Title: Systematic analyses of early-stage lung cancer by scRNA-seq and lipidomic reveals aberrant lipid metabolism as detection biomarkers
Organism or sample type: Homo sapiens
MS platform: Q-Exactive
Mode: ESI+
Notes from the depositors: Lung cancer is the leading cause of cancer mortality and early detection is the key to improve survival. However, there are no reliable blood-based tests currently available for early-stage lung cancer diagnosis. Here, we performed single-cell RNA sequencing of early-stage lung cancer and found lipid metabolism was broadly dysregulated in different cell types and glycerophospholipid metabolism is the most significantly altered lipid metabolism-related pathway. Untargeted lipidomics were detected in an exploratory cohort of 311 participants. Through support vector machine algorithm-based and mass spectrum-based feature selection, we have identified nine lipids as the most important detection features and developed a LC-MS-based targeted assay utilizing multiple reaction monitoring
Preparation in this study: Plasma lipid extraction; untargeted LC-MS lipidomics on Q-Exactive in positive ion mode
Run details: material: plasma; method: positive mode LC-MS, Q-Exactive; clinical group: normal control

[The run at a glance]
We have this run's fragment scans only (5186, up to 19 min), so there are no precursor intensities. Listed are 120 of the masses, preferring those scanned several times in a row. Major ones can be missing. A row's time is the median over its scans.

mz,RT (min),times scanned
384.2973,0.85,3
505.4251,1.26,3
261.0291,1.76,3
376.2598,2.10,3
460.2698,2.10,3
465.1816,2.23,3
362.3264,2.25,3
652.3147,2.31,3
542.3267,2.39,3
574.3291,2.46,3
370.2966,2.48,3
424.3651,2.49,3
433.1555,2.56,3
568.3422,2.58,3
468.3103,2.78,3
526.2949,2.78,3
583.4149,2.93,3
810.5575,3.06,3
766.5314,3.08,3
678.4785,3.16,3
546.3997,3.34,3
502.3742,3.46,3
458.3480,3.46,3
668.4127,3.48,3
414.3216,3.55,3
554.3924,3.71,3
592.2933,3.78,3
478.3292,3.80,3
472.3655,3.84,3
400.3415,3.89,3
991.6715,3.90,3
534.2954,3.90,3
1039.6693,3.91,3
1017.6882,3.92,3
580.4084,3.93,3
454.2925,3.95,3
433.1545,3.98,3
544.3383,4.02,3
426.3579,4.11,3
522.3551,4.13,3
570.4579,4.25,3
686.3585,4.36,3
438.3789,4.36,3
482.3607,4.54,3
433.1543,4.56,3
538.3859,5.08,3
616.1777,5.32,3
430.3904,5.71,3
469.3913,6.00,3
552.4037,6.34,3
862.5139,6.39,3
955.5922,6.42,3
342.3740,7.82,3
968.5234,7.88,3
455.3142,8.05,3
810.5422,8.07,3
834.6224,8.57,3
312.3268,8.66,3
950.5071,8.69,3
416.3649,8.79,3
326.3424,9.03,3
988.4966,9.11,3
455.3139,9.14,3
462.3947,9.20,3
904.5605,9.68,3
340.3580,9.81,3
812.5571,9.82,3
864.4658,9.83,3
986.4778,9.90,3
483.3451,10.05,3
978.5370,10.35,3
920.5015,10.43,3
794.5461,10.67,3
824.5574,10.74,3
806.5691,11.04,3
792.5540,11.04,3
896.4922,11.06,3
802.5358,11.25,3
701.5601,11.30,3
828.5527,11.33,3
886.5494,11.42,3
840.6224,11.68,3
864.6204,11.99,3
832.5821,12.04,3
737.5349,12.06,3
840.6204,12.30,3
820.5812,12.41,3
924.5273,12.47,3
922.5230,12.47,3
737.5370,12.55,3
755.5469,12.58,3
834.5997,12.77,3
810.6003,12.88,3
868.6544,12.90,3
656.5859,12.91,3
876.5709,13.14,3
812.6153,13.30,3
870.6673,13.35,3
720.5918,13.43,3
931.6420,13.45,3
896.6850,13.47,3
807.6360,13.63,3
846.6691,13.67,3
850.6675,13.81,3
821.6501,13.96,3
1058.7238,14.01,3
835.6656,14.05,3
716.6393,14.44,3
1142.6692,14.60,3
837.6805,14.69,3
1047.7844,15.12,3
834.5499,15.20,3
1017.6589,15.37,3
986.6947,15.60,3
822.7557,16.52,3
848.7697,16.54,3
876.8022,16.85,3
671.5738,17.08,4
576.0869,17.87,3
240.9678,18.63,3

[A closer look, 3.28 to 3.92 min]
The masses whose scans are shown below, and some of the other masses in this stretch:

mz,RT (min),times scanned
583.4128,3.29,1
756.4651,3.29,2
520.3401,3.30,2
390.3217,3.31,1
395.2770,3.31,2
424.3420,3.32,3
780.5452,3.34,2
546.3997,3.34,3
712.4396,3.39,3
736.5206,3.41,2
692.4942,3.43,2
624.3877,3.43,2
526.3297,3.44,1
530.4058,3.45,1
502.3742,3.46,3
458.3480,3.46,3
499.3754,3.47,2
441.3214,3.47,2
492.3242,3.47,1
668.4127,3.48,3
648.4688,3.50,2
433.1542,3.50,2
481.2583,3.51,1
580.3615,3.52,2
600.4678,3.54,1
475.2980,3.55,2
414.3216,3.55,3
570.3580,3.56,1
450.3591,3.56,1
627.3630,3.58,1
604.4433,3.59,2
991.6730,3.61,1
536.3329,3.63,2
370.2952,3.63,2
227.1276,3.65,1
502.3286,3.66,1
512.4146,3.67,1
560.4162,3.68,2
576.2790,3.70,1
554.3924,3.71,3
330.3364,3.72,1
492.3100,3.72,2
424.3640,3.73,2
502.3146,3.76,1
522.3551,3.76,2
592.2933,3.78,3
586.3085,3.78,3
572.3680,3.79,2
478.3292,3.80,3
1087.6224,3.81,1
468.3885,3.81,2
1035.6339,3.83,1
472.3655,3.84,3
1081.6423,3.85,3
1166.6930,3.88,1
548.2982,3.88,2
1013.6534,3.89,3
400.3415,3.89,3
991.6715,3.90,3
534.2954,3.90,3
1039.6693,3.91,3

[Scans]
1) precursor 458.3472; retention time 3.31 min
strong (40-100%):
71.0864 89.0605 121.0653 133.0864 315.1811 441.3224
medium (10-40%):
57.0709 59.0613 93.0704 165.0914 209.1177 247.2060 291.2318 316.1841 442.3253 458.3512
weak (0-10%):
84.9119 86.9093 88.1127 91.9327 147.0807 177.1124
The ion is C25H48NO6+. Estimated probability 1.00.
Fragment ions:
  57.0709 C4H9+
  71.0864 C5H11+
  93.0704 C7H9+
  121.0653 C8H9O+
  147.0807 C10H11O+
  165.0914 C10H13O2+
  209.1177 C12H17O3+
  247.2060 C17H27O+
  315.1811 C16H27O6+
  441.3224 C25H45O6+ (loss of NH3)
  458.3512 C25H48NO6+ precursor

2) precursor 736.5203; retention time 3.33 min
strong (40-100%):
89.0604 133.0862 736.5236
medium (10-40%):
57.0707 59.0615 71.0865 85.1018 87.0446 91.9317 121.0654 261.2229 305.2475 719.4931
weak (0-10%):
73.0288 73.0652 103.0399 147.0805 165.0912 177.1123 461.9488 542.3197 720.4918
Likely formula C38H70O12 ([M+NH4]+, ion C38H74NO12+). Estimated probability 0.93.
Ranked candidates for C38H70O12 [M+NH4]+:
  16% CCCCCCCCCCc1ccc(OCCOCCOCCOCCOCCOCCOCCOCCOCCOCCOCCO)cc1 (in silico)
  84% other
Fragment ions:
  57.0707 C4H9+
  71.0865 C5H11+
  73.0288 C3H5O2+
  73.0652 C4H9O+
  85.1018 C6H13+
  87.0446 C4H7O2+
  89.0604 C4H9O2+
  103.0399 C4H7O3+
  121.0654 C8H9O+
  133.0862 C6H13O3+
  147.0805 C10H11O+
  165.0912 C10H13O2+
  177.1123 C8H17O4+
  261.2229 C18H29O+
  305.2475 C20H33O2+
  542.3197 C24H48NO12+
  719.4931 C38H71O12+ (loss of NH3)
  720.4918 C37H70NO12+ (loss of CH4)
  736.5236 C38H74NO12+ precursor

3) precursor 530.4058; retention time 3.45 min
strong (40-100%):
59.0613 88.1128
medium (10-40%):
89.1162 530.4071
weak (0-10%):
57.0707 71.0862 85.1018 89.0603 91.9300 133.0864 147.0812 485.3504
Tentative composition C29H56NO7+. Estimated probability 0.61.
Fragment ions:
  57.0707 C4H9+
  71.0862 C5H11+
  85.1018 C6H13+
  147.0812 C10H11O+
  485.3504 C27H49O7+ (loss of C2H7N)
  530.4071 C29H56NO7+ precursor

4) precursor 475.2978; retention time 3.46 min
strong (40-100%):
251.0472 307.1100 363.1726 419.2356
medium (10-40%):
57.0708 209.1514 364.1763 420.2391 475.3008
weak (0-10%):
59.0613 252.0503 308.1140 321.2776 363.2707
Likely formula C28H43O4P ([M+H]+, ion C28H44O4P+). Estimated probability 0.93.
Ranked candidates for C28H43O4P [M+H]+:
  49% bis(2,4-ditert-butylphenyl) hydrogen phosphate, CC(C)(C)c1ccc(OP(=O)(O)Oc2ccc(C(C)(C)C)cc2C(C)(C)C)c(C(C)(C)C)c1
  4% bis(3,5-ditert-butylphenyl) hydrogen phosphate, CC(C)(C)c1cc(OP(=O)(O)Oc2cc(C(C)(C)C)cc(C(C)(C)C)c2)cc(C(C)(C)C)c1
  4% CC(C)(C)CC(C)(C)c1ccc(OP(=O)(O)Oc2ccc(C(C)(C)CC(C)(C)C)cc2)cc1
  3% bis(2,6-ditert-butylphenyl) hydrogen phosphate, CC(C)(C)c1cccc(C(C)(C)C)c1OP(=O)(O)Oc1c(C(C)(C)C)cccc1C(C)(C)C
  40% other
Fragment ions:
  57.0708 C4H9+
  251.0472 C12H12O4P+
  307.1100 C16H20O4P+
  363.1726 C20H28O4P+
  419.2356 C24H36O4P+ (loss of C4H8)
  475.3008 C28H44O4P+ precursor

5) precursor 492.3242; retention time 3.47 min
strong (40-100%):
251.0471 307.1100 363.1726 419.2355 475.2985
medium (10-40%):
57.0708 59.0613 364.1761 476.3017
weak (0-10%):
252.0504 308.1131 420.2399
Comes out with scan 4, and the two masses fit one molecule, C28H43O4P, as [M+H]+ there and [M+NH4]+ here. Tentatively bis(2,4-ditert-butylphenyl) hydrogen phosphate, CC(C)(C)c1ccc(OP(=O)(O)Oc2ccc(C(C)(C)C)cc2C(C)(C)C)c(C(C)(C)C)c1 (C28H43O4P, [M+NH4]+). Estimated probability 0.63.
Ranked candidates for C28H43O4P [M+NH4]+:
  63% bis(2,4-ditert-butylphenyl) hydrogen phosphate, CC(C)(C)c1ccc(OP(=O)(O)Oc2ccc(C(C)(C)C)cc2C(C)(C)C)c(C(C)(C)C)c1
  4% bis(2,6-ditert-butylphenyl) hydrogen phosphate, CC(C)(C)c1cccc(C(C)(C)C)c1OP(=O)(O)Oc1c(C(C)(C)C)cccc1C(C)(C)C
  3% bis(3,5-ditert-butylphenyl) hydrogen phosphate, CC(C)(C)c1cc(OP(=O)(O)Oc2cc(C(C)(C)C)cc(C(C)(C)C)c2)cc(C(C)(C)C)c1
  30% other
Fragment ions:
  57.0708 C4H9+
  251.0471 C12H12O4P+
  307.1100 C16H20O4P+
  363.1726 C20H28O4P+
  419.2355 C24H36O4P+ (loss of C4H11N)
  475.2985 C28H44O4P+ (loss of NH3)

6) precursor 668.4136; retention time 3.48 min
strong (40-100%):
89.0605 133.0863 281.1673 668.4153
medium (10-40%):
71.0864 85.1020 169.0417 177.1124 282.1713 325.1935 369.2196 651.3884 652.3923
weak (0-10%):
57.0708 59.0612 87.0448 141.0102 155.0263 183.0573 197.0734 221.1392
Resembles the [M+NH4]+ spectrum of Nonoxynol-9 (CCCCCCCCCc1ccc(OCCOCCOCCOCCOCCOCCOCCOCCOCCO)cc1, m/z 634.4525); the precursor differs by +Cl -H. Formula C33H59ClO10, [M+NH4]+. Treat the relationship as a lead only.
Fragment ions:
  57.0708 C4H9+
  71.0864 C5H11+
  85.1020 C6H13+
  87.0448 C4H7O2+
  89.0605 C4H9O2+
  133.0863 C6H13O3+
  155.0263 C8H8ClO+
  169.0417 C9H10ClO+
  177.1124 C8H17O4+
  183.0573 C10H12ClO+
  197.0734 C11H14ClO+
  221.1392 C10H21O5+
  281.1673 C17H26ClO+
  325.1935 C19H30ClO2+
  651.3884 C33H60ClO10+ (loss of NH3)
  668.4153 C33H63ClNO10+ precursor

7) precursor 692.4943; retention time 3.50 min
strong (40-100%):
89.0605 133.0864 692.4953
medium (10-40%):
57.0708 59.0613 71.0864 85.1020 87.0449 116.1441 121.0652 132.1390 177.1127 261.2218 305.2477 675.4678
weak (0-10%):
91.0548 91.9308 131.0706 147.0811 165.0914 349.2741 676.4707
The ion is C36H70NO11+. Estimated probability 0.98.
Fragment ions:
  57.0708 C4H9+
  71.0864 C5H11+
  85.1020 C6H13+
  87.0449 C4H7O2+
  89.0605 C4H9O2+
  91.0548 C7H7+
  121.0652 C8H9O+
  131.0706 C6H11O3+
  133.0864 C6H13O3+
  147.0811 C10H11O+
  165.0914 C10H13O2+
  177.1127 C8H17O4+
  261.2218 C18H29O+
  305.2477 C20H33O2+
  349.2741 C22H37O3+
  675.4678 C36H67O11+ (loss of NH3)
  692.4953 C36H70NO11+ precursor

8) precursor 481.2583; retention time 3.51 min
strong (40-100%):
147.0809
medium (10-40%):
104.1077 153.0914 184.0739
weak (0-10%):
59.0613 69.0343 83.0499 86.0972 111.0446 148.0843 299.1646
By mass alone: 104.1077 C5H14NO+, 86.0972 C5H12N+, 59.0613 C2H7N2+. Often a marker: 104.1077 (choline); isomers are possible.

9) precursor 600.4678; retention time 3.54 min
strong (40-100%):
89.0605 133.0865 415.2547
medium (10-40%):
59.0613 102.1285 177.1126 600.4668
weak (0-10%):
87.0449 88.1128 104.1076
[M+NH4]+ of C30H62O10; probably Polidocanol, CCCCCCCCCCCCOCCOCCOCCOCCOCCOCCOCCOCCOCCO or a near isomer. Estimated probability 0.83.
Fragment ions:
  87.0449 C4H7O2+
  89.0605 C4H9O2+
  133.0865 C6H13O3+
  177.1126 C8H17O4+
  415.2547 C18H39O10+
  600.4668 C30H66NO10+ precursor

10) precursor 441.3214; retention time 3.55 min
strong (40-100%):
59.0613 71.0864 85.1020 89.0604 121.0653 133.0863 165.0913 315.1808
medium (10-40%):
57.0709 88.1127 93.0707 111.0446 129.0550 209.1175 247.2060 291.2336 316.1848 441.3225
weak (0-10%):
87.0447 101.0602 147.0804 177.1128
[M+H]+ of C25H44O6; a weak lead is CCCCCCC(C)(C)c1ccc(OCCOCCOCCOCCOCCO)cc1 or something close to it. Estimated probability 0.51.
Ranked candidates for C25H44O6 [M+H]+:
  19% CCCCCCC(C)(C)c1ccc(OCCOCCOCCOCCOCCO)cc1
  13% CCCCCCCCCc1ccc(OCCOCCOCCOCCOCCO)cc1
  68% other
Fragment ions:
  57.0709 C4H9+
  71.0864 C5H11+
  85.1020 C6H13+
  87.0447 C4H7O2+
  93.0707 C7H9+
  101.0602 C5H9O2+
  111.0446 C6H7O2+
  121.0653 C8H9O+
  129.0550 C6H9O3+
  147.0804 C10H11O+
  165.0913 C10H13O2+
  209.1175 C12H17O3+
  247.2060 C17H27O+
  291.2336 C19H31O2+
  315.1808 C16H27O6+
  441.3225 C25H45O6+ precursor

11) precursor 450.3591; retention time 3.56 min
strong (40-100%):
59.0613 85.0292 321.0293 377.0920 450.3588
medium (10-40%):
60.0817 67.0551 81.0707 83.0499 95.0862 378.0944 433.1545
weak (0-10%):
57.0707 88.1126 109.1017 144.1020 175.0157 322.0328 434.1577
The ion is C27H48NO4+.

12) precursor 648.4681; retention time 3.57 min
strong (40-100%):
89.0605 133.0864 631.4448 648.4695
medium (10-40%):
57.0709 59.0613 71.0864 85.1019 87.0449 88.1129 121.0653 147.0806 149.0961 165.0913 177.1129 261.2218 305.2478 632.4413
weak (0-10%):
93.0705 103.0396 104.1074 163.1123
The ion is C34H66NO10+. Estimated probability 1.00.
Fragment ions:
  57.0709 C4H9+
  71.0864 C5H11+
  85.1019 C6H13+
  87.0449 C4H7O2+
  93.0705 C7H9+
  103.0396 C4H7O3+
  121.0653 C8H9O+
  147.0806 C10H11O+
  149.0961 C10H13O+
  163.1123 C11H15O+
  165.0913 C10H13O2+
  261.2218 C18H29O+
  305.2478 C20H33O2+
  631.4448 C34H63O10+ (loss of NH3)
  632.4413 C33H62NO10+ (loss of CH4)
  648.4695 C34H66NO10+ precursor

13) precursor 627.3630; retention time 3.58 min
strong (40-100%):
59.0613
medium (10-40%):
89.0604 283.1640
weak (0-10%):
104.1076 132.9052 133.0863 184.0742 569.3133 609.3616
By mass alone: 89.0604 C4H9O2+, 59.0613 C2H7N2+.

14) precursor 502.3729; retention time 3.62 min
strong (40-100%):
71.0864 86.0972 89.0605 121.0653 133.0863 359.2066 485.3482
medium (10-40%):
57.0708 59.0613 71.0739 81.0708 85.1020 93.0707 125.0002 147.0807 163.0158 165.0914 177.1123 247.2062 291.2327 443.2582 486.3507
The ion is C27H52NO7+. Estimated probability 0.92.
Fragment ions:
  57.0708 C4H9+
  71.0864 C5H11+
  81.0708 C6H9+
  85.1020 C6H13+
  93.0707 C7H9+
  121.0653 C8H9O+
  147.0807 C10H11O+
  165.0914 C10H13O2+
  247.2062 C17H27O+
  359.2066 C18H31O7+
  485.3482 C27H49O7+ (loss of NH3)

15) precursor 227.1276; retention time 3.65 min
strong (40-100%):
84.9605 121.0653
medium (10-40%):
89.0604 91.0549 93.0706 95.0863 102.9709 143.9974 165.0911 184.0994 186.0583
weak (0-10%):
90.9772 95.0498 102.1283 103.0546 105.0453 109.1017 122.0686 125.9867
The ion is C12H19O4+. Possibly formed in the source. Estimated probability 0.98.
Fragment ions:
  89.0604 C4H9O2+
  91.0549 C7H7+
  93.0706 C7H9+
  95.0498 C6H7O+
  95.0863 C7H11+
  103.0546 C8H7+
  109.1017 C8H13+
  121.0653 C8H9O+
  165.0911 C10H13O2+ (loss of C2H6O2)

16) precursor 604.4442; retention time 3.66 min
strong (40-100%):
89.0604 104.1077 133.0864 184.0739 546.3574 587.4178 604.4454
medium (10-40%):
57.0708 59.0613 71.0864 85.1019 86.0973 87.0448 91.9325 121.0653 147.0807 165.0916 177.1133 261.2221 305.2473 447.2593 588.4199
Neutral losses: NH3 to 587.4178. By mass alone: 104.1077 C5H14NO+, 89.0604 C4H9O2+, 87.0448 C4H7O2+, 86.0973 C5H12N+, 85.1019 C6H13+, 71.0864 C5H11+, 59.0613 C2H7N2+, 57.0708 C4H9+. Often a marker: 104.1077 (choline), 89.0604 (polyethylene glycol unit); isomers are possible.

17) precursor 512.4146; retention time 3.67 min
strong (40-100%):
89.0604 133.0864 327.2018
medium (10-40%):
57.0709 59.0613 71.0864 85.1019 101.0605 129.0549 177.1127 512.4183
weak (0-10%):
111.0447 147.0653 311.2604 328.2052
[M+NH4]+ of C26H54O8; a weak lead is Dodecylheptaglycol, CCCCCCCCCCCCOCCOCCOCCOCCOCCOCCOCCO or something close to it. Estimated probability 0.66.
Fragment ions:
  57.0709 C4H9+
  71.0864 C5H11+
  85.1019 C6H13+
  89.0604 C4H9O2+
  101.0605 C5H9O2+
  111.0447 C6H7O2+
  129.0549 C6H9O3+
  133.0864 C6H13O3+
  147.0653 C6H11O4+
  177.1127 C8H17O4+
  327.2018 C14H31O8+
  512.4183 C26H58NO8+ precursor

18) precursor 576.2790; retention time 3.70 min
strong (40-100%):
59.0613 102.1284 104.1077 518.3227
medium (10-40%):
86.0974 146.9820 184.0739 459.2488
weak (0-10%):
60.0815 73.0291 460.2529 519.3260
By mass alone: 104.1077 C5H14NO+, 102.1284 C6H16N+, 86.0974 C5H12N+, 73.0291 C3H5O2+, 59.0613 C2H7N2+. Often a marker: 104.1077 (choline); isomers are possible.

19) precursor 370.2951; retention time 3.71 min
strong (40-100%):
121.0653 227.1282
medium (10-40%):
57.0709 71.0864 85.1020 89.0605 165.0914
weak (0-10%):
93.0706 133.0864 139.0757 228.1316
Likely formula C21H36O4 ([M+NH4]+, ion C21H40NO4+). Estimated probability 0.97.
Ranked candidates for C21H36O4 [M+NH4]+:
  29% CCCCCCC(C)(C)c1ccc(OCCOCCOCCO)cc1
  71% other
Fragment ions:
  57.0709 C4H9+
  71.0864 C5H11+
  85.1020 C6H13+
  93.0706 C7H9+
  121.0653 C8H9O+
  139.0757 C8H11O2+
  165.0914 C10H13O2+
  227.1282 C12H19O4+

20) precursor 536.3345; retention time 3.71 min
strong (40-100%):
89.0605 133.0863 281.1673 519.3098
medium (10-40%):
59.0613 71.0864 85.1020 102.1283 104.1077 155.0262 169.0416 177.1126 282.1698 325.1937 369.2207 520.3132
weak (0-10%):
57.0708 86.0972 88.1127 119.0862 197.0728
Formula only (level 4): ion C24H42N9O5+; adduct uncertain.
Fragment ions:
  57.0708 C4H9+
  59.0613 C2H7N2+
  71.0864 C5H11+
  85.1020 C6H13+
  86.0972 C5H12N+
  88.1127 C5H14N+
  102.1283 C6H16N+
  104.1077 C5H14NO+
  119.0862 C9H11+
  197.0728 C12H9N2O+
  281.1673 C18H21N2O+
  519.3098 C24H39N8O5+ (loss of NH3)

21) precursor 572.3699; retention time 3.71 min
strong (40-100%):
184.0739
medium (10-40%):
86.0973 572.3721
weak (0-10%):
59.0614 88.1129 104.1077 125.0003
LPC 22:4, C30H54NO7P, [M+H]+; lysophosphatidylcholine by its class-specific fragments. Double-bond position and branching are not determined.
Fragment ions:
  86.0973 C5H12N+
  88.1129 C5H14N+
  104.1077 C5H14NO+
  125.0003 C2H6O4P+
  184.0739 C5H15NO4P+
  572.3721 C30H55NO7P+ precursor

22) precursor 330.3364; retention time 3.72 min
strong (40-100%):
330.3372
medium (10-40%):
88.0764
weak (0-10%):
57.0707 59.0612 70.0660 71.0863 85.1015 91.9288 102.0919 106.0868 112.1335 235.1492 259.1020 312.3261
The ion is C20H44NO2+. Estimated probability 1.00.
Fragment ions:
  57.0707 C4H9+
  71.0863 C5H11+
  85.1015 C6H13+
  312.3261 C20H42NO+ (loss of H2O)
  330.3372 C20H44NO2+ precursor

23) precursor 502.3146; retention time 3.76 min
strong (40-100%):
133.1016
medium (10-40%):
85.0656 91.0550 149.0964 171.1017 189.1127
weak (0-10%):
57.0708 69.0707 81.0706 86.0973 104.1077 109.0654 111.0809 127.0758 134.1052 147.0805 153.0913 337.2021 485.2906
The ion is C29H44NO6+. Estimated probability 1.00.
Fragment ions:
  57.0708 C4H9+
  69.0707 C5H9+
  81.0706 C6H9+
  85.0656 C5H9O+
  91.0550 C7H7+
  109.0654 C7H9O+
  111.0809 C7H11O+
  127.0758 C7H11O2+
  133.1016 C10H13+
  147.0805 C10H11O+
  149.0964 C10H13O+
  153.0913 C9H13O2+
  171.1017 C9H15O3+
  189.1127 C9H17O4+
  337.2021 C19H29O5+
  485.2906 C29H41O6+ (loss of NH3)

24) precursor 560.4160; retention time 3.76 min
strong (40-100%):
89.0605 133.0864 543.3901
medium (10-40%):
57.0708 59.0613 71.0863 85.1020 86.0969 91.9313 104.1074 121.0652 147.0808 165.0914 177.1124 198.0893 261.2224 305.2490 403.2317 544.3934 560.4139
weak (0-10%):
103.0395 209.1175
Likely formula C30H54O8 ([M+NH4]+, ion C30H58NO8+). Estimated probability 0.99.
Fragment ions:
  57.0708 C4H9+
  71.0863 C5H11+
  85.1020 C6H13+
  103.0395 C4H7O3+
  121.0652 C8H9O+
  147.0808 C10H11O+
  165.0914 C10H13O2+
  209.1175 C12H17O3+
  261.2224 C18H29O+
  305.2490 C20H33O2+
  543.3901 C30H55O8+ (loss of NH3)
  560.4139 C30H58NO8+ precursor

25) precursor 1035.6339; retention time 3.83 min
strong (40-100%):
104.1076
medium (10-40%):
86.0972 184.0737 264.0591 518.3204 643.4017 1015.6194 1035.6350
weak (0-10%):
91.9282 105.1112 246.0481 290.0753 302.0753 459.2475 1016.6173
By mass alone: 104.1076 C5H14NO+, 86.0972 C5H12N+. Often a marker: 104.1076 (choline); isomers are possible.

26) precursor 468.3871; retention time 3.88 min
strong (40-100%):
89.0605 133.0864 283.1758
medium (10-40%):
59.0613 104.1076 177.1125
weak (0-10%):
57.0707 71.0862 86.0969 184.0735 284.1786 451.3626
Tentative composition C24H54NO7+. Estimated probability 0.90.
Fragment ions:
  57.0707 C4H9+
  71.0862 C5H11+
  283.1758 C12H27O7+
  451.3626 C24H51O7+ (loss of NH3)

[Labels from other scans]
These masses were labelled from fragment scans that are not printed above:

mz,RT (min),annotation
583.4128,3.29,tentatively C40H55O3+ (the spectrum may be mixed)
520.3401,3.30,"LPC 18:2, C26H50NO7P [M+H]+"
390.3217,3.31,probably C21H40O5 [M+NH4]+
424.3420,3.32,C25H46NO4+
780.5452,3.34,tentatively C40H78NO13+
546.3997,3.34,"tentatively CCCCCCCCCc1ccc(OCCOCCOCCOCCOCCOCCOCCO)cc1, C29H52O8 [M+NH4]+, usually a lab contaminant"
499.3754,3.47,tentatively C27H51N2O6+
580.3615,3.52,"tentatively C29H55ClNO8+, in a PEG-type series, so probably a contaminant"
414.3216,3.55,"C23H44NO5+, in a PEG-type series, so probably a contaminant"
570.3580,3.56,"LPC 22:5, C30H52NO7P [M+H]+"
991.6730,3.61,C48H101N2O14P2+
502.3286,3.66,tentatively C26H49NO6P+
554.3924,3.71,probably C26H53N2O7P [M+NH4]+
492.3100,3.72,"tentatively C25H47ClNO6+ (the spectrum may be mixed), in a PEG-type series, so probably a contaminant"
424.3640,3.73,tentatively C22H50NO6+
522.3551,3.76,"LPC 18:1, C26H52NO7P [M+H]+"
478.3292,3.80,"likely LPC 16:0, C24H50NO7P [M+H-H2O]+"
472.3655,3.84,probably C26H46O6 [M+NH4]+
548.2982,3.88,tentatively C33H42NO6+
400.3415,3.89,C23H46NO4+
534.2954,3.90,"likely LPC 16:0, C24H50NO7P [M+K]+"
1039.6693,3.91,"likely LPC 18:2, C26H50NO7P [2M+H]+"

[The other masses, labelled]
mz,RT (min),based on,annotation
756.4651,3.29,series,"likely a PEG-type polymer or detergent, in a series 44.026 Da apart in neutral mass"
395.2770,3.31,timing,probably [M+Na]+ of the molecule that gives 390.3217 (C21H40O5)
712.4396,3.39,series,"likely a PEG-type polymer or detergent, in a series 44.026 Da apart in neutral mass"
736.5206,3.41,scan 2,probably C38H70O12 [M+NH4]+
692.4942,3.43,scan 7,C36H70NO11+
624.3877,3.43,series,"likely a PEG-type polymer or detergent, in a series 44.026 Da apart in neutral mass"
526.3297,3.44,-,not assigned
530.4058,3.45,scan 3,tentatively C29H56NO7+
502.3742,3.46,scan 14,"C27H52NO7+, in a PEG-type series, so probably a contaminant"
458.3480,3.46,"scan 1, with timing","probably [M+NH4]+ of the molecule that gives 441.3214 (tentatively CCCCCCC(C)(C)c1ccc(OCCOCCOCCOCCOCCO)cc1 or an isomer), usually a lab contaminant"
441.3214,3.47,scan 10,"tentatively CCCCCCC(C)(C)c1ccc(OCCOCCOCCOCCOCCO)cc1 or an isomer, C25H44O6 [M+H]+, usually a lab contaminant"
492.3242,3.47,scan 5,"tentatively bis(2,4-ditert-butylphenyl) hydrogen phosphate, C28H43O4P [M+NH4]+, usually a lab contaminant"
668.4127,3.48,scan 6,"probably C33H59ClO10 [M+NH4]+, in a PEG-type series, so probably a contaminant"
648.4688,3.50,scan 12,C34H66NO10+
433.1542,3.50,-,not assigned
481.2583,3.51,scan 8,not assigned
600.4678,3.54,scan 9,"likely Polidocanol or an isomer, C30H62O10 [M+NH4]+, usually a lab contaminant"
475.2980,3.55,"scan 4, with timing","probably [M+H]+ of the molecule that gives 492.3242 (C28H43O4P), usually a lab contaminant"
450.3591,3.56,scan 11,probably C27H48NO4+
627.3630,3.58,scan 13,not assigned
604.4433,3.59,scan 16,not assigned
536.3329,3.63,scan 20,C24H42N9O5+
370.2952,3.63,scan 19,"probably C21H36O4 [M+NH4]+, in a PEG-type series, so probably a contaminant"
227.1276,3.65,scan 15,C12H19O4+
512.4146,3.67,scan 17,"tentatively Dodecylheptaglycol or an isomer, C26H54O8 [M+NH4]+, usually a lab contaminant"
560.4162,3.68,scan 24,probably C30H54O8 [M+NH4]+
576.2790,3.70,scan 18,not assigned
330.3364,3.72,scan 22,C20H44NO2+
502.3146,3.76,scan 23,C29H44NO6+
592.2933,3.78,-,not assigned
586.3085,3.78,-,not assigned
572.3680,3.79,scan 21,"LPC 22:4, C30H54NO7P [M+H]+"
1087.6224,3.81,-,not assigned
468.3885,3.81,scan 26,tentatively C24H54NO7+
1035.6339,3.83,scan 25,not assigned
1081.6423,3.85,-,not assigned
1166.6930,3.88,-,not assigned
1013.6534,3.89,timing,probably [2M+Na]+ of the molecule that gives 534.2954 (likely LPC 16:0)
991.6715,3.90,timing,probably [2M+H]+ of the molecule that gives 534.2954 (likely LPC 16:0)

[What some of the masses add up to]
- At 3.31 min, 2 masses probably come from one molecule, C21H40O5: 390.3217 [M+NH4]+ and 395.2770 [M+Na]+.
- At 3.47 min, 2 masses probably come from one molecule, tentatively CCCCCCC(C)(C)c1ccc(OCCOCCOCCOCCOCCO)cc1 or an isomer (C25H44O6), usually a lab contaminant: 441.3214 [M+H]+ and 458.3480 [M+NH4]+.
- At 3.47 min, 2 masses probably come from one molecule, tentatively bis(2,4-ditert-butylphenyl) hydrogen phosphate (C28H43O4P), usually a lab contaminant: 492.3242 [M+NH4]+ and 475.2980 [M+H]+.
- At 3.90 min, 3 masses probably come from one molecule, likely LPC 16:0 (C24H50NO7P): 534.2954 [M+K]+, 991.6715 [2M+H]+ and 1013.6534 [2M+Na]+.